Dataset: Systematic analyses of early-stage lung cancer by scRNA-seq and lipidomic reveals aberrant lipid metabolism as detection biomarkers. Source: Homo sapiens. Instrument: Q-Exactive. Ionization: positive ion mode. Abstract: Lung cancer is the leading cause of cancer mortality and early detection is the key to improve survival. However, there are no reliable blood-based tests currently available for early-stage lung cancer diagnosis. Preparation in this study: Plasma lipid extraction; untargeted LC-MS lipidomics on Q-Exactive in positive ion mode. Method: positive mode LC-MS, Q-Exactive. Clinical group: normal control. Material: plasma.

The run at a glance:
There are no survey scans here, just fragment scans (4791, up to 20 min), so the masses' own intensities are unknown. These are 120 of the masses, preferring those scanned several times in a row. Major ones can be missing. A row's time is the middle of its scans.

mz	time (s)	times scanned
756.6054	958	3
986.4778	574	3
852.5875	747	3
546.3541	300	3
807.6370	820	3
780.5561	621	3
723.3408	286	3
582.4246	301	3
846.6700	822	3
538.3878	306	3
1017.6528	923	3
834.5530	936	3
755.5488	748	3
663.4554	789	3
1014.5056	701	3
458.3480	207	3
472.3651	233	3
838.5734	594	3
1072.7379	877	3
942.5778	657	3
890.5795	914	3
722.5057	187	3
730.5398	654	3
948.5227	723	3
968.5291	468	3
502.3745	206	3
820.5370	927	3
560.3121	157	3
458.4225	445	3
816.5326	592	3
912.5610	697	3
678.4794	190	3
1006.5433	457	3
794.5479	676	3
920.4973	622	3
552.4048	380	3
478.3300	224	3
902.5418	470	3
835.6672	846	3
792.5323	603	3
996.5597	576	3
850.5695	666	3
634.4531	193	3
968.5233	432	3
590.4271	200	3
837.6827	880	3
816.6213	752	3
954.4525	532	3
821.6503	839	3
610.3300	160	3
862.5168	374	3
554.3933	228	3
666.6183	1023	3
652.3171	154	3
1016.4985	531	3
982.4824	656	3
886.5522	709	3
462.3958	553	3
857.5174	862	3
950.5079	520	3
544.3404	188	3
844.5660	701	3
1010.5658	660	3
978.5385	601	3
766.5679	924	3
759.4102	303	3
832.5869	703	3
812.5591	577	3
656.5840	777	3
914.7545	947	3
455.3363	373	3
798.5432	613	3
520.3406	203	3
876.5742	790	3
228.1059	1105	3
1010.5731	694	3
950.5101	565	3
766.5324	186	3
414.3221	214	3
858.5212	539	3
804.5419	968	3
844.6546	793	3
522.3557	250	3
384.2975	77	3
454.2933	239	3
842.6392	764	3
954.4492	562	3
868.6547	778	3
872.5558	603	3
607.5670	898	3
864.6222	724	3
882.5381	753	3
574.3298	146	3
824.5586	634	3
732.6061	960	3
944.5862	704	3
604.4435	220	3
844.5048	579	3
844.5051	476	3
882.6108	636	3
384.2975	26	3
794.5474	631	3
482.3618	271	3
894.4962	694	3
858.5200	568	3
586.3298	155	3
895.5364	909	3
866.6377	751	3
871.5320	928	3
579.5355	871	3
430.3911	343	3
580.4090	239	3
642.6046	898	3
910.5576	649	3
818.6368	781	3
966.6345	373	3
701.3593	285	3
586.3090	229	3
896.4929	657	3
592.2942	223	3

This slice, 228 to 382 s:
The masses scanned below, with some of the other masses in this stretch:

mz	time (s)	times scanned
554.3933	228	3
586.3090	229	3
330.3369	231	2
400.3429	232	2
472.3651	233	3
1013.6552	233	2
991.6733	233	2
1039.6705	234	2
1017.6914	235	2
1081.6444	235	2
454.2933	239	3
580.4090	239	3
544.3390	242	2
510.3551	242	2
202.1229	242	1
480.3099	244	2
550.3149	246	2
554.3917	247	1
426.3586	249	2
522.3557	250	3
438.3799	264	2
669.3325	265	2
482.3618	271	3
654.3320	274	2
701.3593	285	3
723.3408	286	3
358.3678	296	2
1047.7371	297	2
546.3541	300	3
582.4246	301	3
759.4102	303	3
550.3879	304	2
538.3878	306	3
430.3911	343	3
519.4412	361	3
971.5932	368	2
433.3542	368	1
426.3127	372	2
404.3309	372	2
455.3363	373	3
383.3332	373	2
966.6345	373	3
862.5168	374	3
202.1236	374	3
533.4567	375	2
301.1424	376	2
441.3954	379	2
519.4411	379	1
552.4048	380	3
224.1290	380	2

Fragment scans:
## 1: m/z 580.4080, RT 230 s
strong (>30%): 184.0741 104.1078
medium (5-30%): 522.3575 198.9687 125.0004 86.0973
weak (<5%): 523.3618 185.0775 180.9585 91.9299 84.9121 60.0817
Ion formula probably C28H59N3O7P+. Estimated probability 0.74.
Peak formulas, by exact mass:
m/z 522.3575 C26H53NO7P+ loss of C2H6N2
m/z 104.1078 C5H14NO+
m/z 86.0973 C5H12N+

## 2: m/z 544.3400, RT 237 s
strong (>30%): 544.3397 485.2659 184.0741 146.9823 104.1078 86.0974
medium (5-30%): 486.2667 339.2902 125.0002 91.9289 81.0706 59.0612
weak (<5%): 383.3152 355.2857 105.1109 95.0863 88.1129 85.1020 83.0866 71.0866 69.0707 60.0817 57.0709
Ion formula probably C26H52NNaO7P+. Estimated probability 0.81. Likely class: Glycerophospholipids.
Peak formulas, by exact mass:
m/z 544.3397 C26H52NNaO7P+ precursor
m/z 485.2659 C23H43NaO7P+ loss of C3H9N
m/z 146.9823 C2H5NaO4P+
m/z 104.1078 C5H14NO+
m/z 86.0974 C5H12N+
m/z 81.0706 C6H9+
m/z 69.0707 C5H9+

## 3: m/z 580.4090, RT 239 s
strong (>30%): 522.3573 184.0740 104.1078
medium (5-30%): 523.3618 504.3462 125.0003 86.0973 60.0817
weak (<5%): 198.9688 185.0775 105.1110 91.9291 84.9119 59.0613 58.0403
Ion formula probably C28H59N3O7P+. Estimated probability 0.74. Likely class: Glycerophospholipids.
Peak formulas, by exact mass:
m/z 522.3573 C26H53NO7P+ loss of C2H6N2
m/z 504.3462 C26H51NO6P+ loss of C2H8N2O
m/z 104.1078 C5H14NO+
m/z 86.0973 C5H12N+
m/z 60.0817 C3H10N+
m/z 59.0613 C2H7N2+

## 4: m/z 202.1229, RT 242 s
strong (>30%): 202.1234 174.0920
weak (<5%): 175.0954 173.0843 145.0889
Tentatively 6-ethoxy-2,4-dimethylquinoline, CCOc1ccc2nc(C)cc(C)c2c1 (C13H15NO, [M+H]+). Estimated probability 0.67. Likely class: Quinolines and derivatives.
Structure candidates for C13H15NO [M+H]+, most likely first:
0.67 6-ethoxy-2,4-dimethylquinoline, CCOc1ccc2nc(C)cc(C)c2c1
0.33 other
Peak formulas, by exact mass:
m/z 202.1234 C13H16NO+ precursor
m/z 174.0920 C11H12NO+ loss of C2H4

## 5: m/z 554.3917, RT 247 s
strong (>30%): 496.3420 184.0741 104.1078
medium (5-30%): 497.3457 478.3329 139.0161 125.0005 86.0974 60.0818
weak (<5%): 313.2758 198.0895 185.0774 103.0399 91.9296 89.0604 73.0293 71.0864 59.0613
Likely formula C26H53N2O7P ([M+NH4]+, ion C26H57N3O7P+). Estimated probability 0.72.
Peak formulas, by exact mass:
m/z 496.3420 C24H51NO7P+ loss of C2H6N2
m/z 478.3329 C24H49NO6P+ loss of C2H8N2O
m/z 104.1078 C5H14NO+
m/z 103.0399 C4H7O3+
m/z 86.0974 C5H12N+
m/z 60.0818 C3H10N+

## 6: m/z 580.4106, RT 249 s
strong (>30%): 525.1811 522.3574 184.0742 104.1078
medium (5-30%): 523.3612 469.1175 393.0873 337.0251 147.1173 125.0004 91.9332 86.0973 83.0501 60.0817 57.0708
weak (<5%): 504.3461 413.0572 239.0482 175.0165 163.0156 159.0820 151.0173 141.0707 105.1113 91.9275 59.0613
Ion formula probably C28H59N3O7P+. Estimated probability 0.74.
Peak formulas, by exact mass:
m/z 522.3574 C26H53NO7P+ loss of C2H6N2
m/z 147.1173 C11H15+
m/z 104.1078 C5H14NO+
m/z 86.0973 C5H12N+
m/z 83.0501 C5H7O+
m/z 60.0817 C3H10N+
m/z 57.0708 C4H9+

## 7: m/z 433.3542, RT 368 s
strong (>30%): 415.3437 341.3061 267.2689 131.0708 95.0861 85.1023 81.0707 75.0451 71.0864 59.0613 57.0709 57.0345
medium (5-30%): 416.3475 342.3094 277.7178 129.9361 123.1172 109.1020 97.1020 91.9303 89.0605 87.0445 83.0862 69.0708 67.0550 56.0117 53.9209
Tentatively 3-(2,3-Dihydroxypropoxy)-2-hydroxypropyl stearate, CCCCCCCCCCCCCCCCCC(=O)OCC(O)COCC(O)CO or a related isomer (C24H48O6, [M+H]+). Estimated probability 0.57. Likely class: Glycerolipids.
Peak formulas, by exact mass:
m/z 415.3437 C24H47O5+ loss of H2O
m/z 341.3061 C21H41O3+ loss of C3H8O3
m/z 267.2689 C18H35O+ loss of C6H14O5
m/z 131.0708 C6H11O3+
m/z 123.1172 C9H15+
m/z 109.1020 C8H13+
m/z 97.1020 C7H13+
m/z 95.0861 C7H11+
m/z 87.0445 C4H7O2+
m/z 85.1023 C6H13+
m/z 83.0862 C6H11+
m/z 81.0707 C6H9+
m/z 75.0451 C3H7O2+
m/z 71.0864 C5H11+
m/z 69.0708 C5H9+
m/z 67.0550 C5H7+
m/z 57.0709 C4H9+
m/z 57.0345 C3H5O+

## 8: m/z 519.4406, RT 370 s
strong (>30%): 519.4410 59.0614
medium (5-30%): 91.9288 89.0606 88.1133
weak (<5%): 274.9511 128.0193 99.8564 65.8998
Ion formula C31H60NaO4+; adduct and structure open. This ion alone may not settle the call.

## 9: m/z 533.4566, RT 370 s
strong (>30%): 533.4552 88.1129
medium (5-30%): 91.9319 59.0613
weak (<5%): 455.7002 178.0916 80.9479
Ion formula C32H62NaO4+; adduct and structure open. This ion alone may not settle the call.

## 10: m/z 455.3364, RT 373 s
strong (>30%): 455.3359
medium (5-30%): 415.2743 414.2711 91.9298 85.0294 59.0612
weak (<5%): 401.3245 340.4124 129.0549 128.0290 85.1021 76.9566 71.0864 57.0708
Elutes with scan 7, and the two masses fit one molecule, C24H48O6, as [M+H]+ there and [M+Na]+ here. The ion is then C24H48NaO6+.

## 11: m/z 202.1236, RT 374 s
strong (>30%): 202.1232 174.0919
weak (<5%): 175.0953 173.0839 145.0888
Tentatively 6-ethoxy-2,4-dimethylquinoline, CCOc1ccc2nc(C)cc(C)c2c1 (C13H15NO, [M+H]+). Estimated probability 0.67. Likely class: Quinolines and derivatives.
Structure candidates for C13H15NO [M+H]+, most likely first:
0.67 6-ethoxy-2,4-dimethylquinoline, CCOc1ccc2nc(C)cc(C)c2c1
0.33 other
Peak formulas, by exact mass:
m/z 202.1232 C13H16NO+ precursor
m/z 174.0919 C11H12NO+ loss of C2H4

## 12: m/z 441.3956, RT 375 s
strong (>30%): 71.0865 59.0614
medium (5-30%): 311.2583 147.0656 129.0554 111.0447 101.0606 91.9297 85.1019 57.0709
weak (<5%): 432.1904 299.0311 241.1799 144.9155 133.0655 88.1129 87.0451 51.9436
Likely formula C27H52O4 ([M+H]+, ion C27H53O4+). Estimated probability 0.90. Likely class: Fatty Acyls.
Structure candidates for C27H52O4 [M+H]+, most likely first:
0.14 CCCCCCCCCCCCCOC(=O)CCCCC(=O)OCCCCCCCC (in silico)
0.86 other
Peak formulas, by exact mass:
m/z 311.2583 C19H35O3+ loss of C8H18O
m/z 147.0656 C6H11O4+
m/z 133.0655 C9H9O+
m/z 129.0554 C6H9O3+
m/z 111.0447 C6H7O2+
m/z 101.0606 C5H9O2+
m/z 85.1019 C6H13+
m/z 71.0865 C5H11+
m/z 57.0709 C4H9+

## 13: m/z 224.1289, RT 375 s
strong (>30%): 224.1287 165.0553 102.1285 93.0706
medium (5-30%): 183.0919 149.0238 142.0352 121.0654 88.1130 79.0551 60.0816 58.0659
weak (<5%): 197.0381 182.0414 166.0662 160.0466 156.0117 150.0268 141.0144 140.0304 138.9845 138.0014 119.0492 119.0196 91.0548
Ion formula C12H18NO3+; adduct and structure open. Estimated probability 1.00.
Peak formulas, by exact mass:
m/z 224.1287 C12H18NO3+ precursor
m/z 165.0553 C9H9O3+ loss of C3H9N
m/z 121.0654 C8H9O+ loss of C4H9NO2
m/z 93.0706 C7H9+ loss of C5H9NO3
m/z 91.0548 C7H7+ loss of C5H11NO3
m/z 88.1130 C5H14N+ loss of C7H4O3
m/z 79.0551 C6H7+ loss of C6H11NO3
m/z 60.0816 C3H10N+ loss of C9H8O3
m/z 58.0659 C3H8N+ loss of C9H10O3

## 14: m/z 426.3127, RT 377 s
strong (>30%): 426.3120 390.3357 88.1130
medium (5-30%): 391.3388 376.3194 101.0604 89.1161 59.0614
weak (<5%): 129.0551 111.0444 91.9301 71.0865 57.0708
Mass differences fit HCl to 390.3357. Low-mass fragments fit 88.1130 C5H14N+, 59.0614 C2H7N2+.

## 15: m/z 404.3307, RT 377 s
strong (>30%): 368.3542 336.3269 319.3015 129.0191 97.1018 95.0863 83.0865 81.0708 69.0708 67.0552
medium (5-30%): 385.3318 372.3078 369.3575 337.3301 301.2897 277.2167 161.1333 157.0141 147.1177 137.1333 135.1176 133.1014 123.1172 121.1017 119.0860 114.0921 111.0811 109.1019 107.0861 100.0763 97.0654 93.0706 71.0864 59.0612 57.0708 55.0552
Ion formula probably C23H47ClNO2+. Estimated probability 0.52.
Peak formulas, by exact mass:
m/z 372.3078 C22H43ClNO+ loss of CH4O
m/z 368.3542 C23H46NO2+ loss of HCl
m/z 336.3269 C22H42NO+
m/z 161.1333 C12H17+
m/z 147.1177 C11H15+
m/z 137.1333 C10H17+
m/z 135.1176 C10H15+
m/z 133.1014 C10H13+
m/z 123.1172 C9H15+
m/z 121.1017 C9H13+
m/z 119.0860 C9H11+
m/z 114.0921 C6H12NO+
m/z 111.0811 C7H11O+
m/z 109.1019 C8H13+
m/z 107.0861 C8H11+
m/z 100.0763 C5H10NO+
m/z 97.1018 C7H13+
m/z 97.0654 C6H9O+
m/z 95.0863 C7H11+
m/z 93.0706 C7H9+
m/z 83.0865 C6H11+
m/z 81.0708 C6H9+
m/z 71.0864 C5H11+
m/z 69.0708 C5H9+
m/z 67.0552 C5H7+
m/z 57.0708 C4H9+
m/z 55.0552 C4H7+

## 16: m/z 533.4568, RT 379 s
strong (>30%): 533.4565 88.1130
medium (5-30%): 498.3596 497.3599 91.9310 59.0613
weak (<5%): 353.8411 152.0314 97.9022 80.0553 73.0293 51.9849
Ion formula C32H62NaO4+; adduct and structure open. This ion alone may not settle the call.

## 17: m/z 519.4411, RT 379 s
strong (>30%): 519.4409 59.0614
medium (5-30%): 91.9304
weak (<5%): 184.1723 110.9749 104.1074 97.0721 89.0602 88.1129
Ion formula C31H60NaO4+; adduct and structure open. This ion alone may not settle the call.

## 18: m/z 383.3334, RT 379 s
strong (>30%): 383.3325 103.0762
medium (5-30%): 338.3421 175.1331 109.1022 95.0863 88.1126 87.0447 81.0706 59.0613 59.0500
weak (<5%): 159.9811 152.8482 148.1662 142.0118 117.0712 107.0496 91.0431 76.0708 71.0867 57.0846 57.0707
Ion formula C27H43O+; adduct and structure open. This scan alone may not settle the call.

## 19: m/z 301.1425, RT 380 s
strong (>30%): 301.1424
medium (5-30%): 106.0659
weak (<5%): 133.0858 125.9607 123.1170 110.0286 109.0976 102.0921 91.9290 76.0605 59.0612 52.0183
Low-mass fragments fit 106.0659 C7H8N+, 59.0612 C2H7N2+, 52.0183 C3H2N+.

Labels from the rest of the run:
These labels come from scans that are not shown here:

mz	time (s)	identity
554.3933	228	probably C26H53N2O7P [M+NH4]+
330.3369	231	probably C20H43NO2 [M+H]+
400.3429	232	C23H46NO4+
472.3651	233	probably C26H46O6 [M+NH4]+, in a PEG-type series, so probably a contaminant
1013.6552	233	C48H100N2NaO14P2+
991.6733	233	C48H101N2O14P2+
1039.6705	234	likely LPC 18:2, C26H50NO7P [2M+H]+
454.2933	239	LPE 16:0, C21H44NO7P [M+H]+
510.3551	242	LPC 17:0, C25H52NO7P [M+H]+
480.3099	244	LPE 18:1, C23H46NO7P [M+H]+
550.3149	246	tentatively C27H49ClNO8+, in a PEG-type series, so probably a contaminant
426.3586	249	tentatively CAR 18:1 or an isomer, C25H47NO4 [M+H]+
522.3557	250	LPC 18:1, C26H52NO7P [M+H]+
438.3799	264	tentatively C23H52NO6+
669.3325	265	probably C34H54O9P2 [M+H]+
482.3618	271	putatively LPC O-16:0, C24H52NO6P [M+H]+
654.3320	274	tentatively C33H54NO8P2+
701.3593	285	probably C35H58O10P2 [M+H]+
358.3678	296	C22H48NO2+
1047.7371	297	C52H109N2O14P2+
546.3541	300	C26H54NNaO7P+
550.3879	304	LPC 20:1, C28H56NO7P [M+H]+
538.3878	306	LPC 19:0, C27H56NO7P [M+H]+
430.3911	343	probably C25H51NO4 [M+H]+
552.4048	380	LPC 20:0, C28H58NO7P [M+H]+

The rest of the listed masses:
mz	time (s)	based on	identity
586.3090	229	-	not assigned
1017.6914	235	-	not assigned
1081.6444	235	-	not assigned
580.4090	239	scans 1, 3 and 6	tentatively C28H59N3O7P+
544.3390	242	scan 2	tentatively C26H52NNaO7P+
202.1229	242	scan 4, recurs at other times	tentatively 6-ethoxy-2,4-dimethylquinoline, C13H15NO [M+H]+ (perhaps background, or a peak's tail)
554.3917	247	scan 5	probably C26H53N2O7P [M+NH4]+
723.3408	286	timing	probably [M+Na]+ of the molecule that gives 701.3593 (C35H58O10P2)
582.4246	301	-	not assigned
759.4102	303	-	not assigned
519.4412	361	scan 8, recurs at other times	probably C31H60NaO4+ (perhaps background, or a peak's tail)
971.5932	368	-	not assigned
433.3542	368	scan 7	tentatively 3-(2,3-Dihydroxypropoxy)-2-hydroxypropyl stearate or an isomer, C24H48O6 [M+H]+, usually a lab contaminant
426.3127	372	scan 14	not assigned
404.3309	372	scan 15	tentatively C23H47ClNO2+
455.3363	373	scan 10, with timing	probably [M+Na]+ of the molecule that gives 433.3542 (C24H48O6), usually a lab contaminant
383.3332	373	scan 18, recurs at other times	probably C27H43O+ (perhaps background, or a peak's tail)
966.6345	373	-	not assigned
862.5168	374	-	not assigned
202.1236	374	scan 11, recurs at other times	tentatively 6-ethoxy-2,4-dimethylquinoline, C13H15NO [M+H]+ (perhaps background, or a peak's tail)
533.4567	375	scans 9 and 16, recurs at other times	probably C32H62NaO4+ (perhaps background, or a peak's tail)
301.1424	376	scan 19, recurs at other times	not assigned (perhaps background, or a peak's tail)
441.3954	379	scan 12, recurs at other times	probably C27H52O4 [M+H]+ (perhaps background, or a peak's tail)
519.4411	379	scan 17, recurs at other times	probably C31H60NaO4+ (perhaps background, or a peak's tail)
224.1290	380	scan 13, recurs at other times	C12H18NO3+ (perhaps background, or a peak's tail)

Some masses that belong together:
- At 285 s, 2 masses probably come from one molecule, C35H58O10P2: 701.3593 [M+H]+ and 723.3408 [M+Na]+.
- At 368 s, 2 masses probably come from one molecule, tentatively 3-(2,3-Dihydroxypropoxy)-2-hydroxypropyl stearate or an isomer (C24H48O6), usually a lab contaminant: 433.3542 [M+H]+ and 455.3363 [M+Na]+.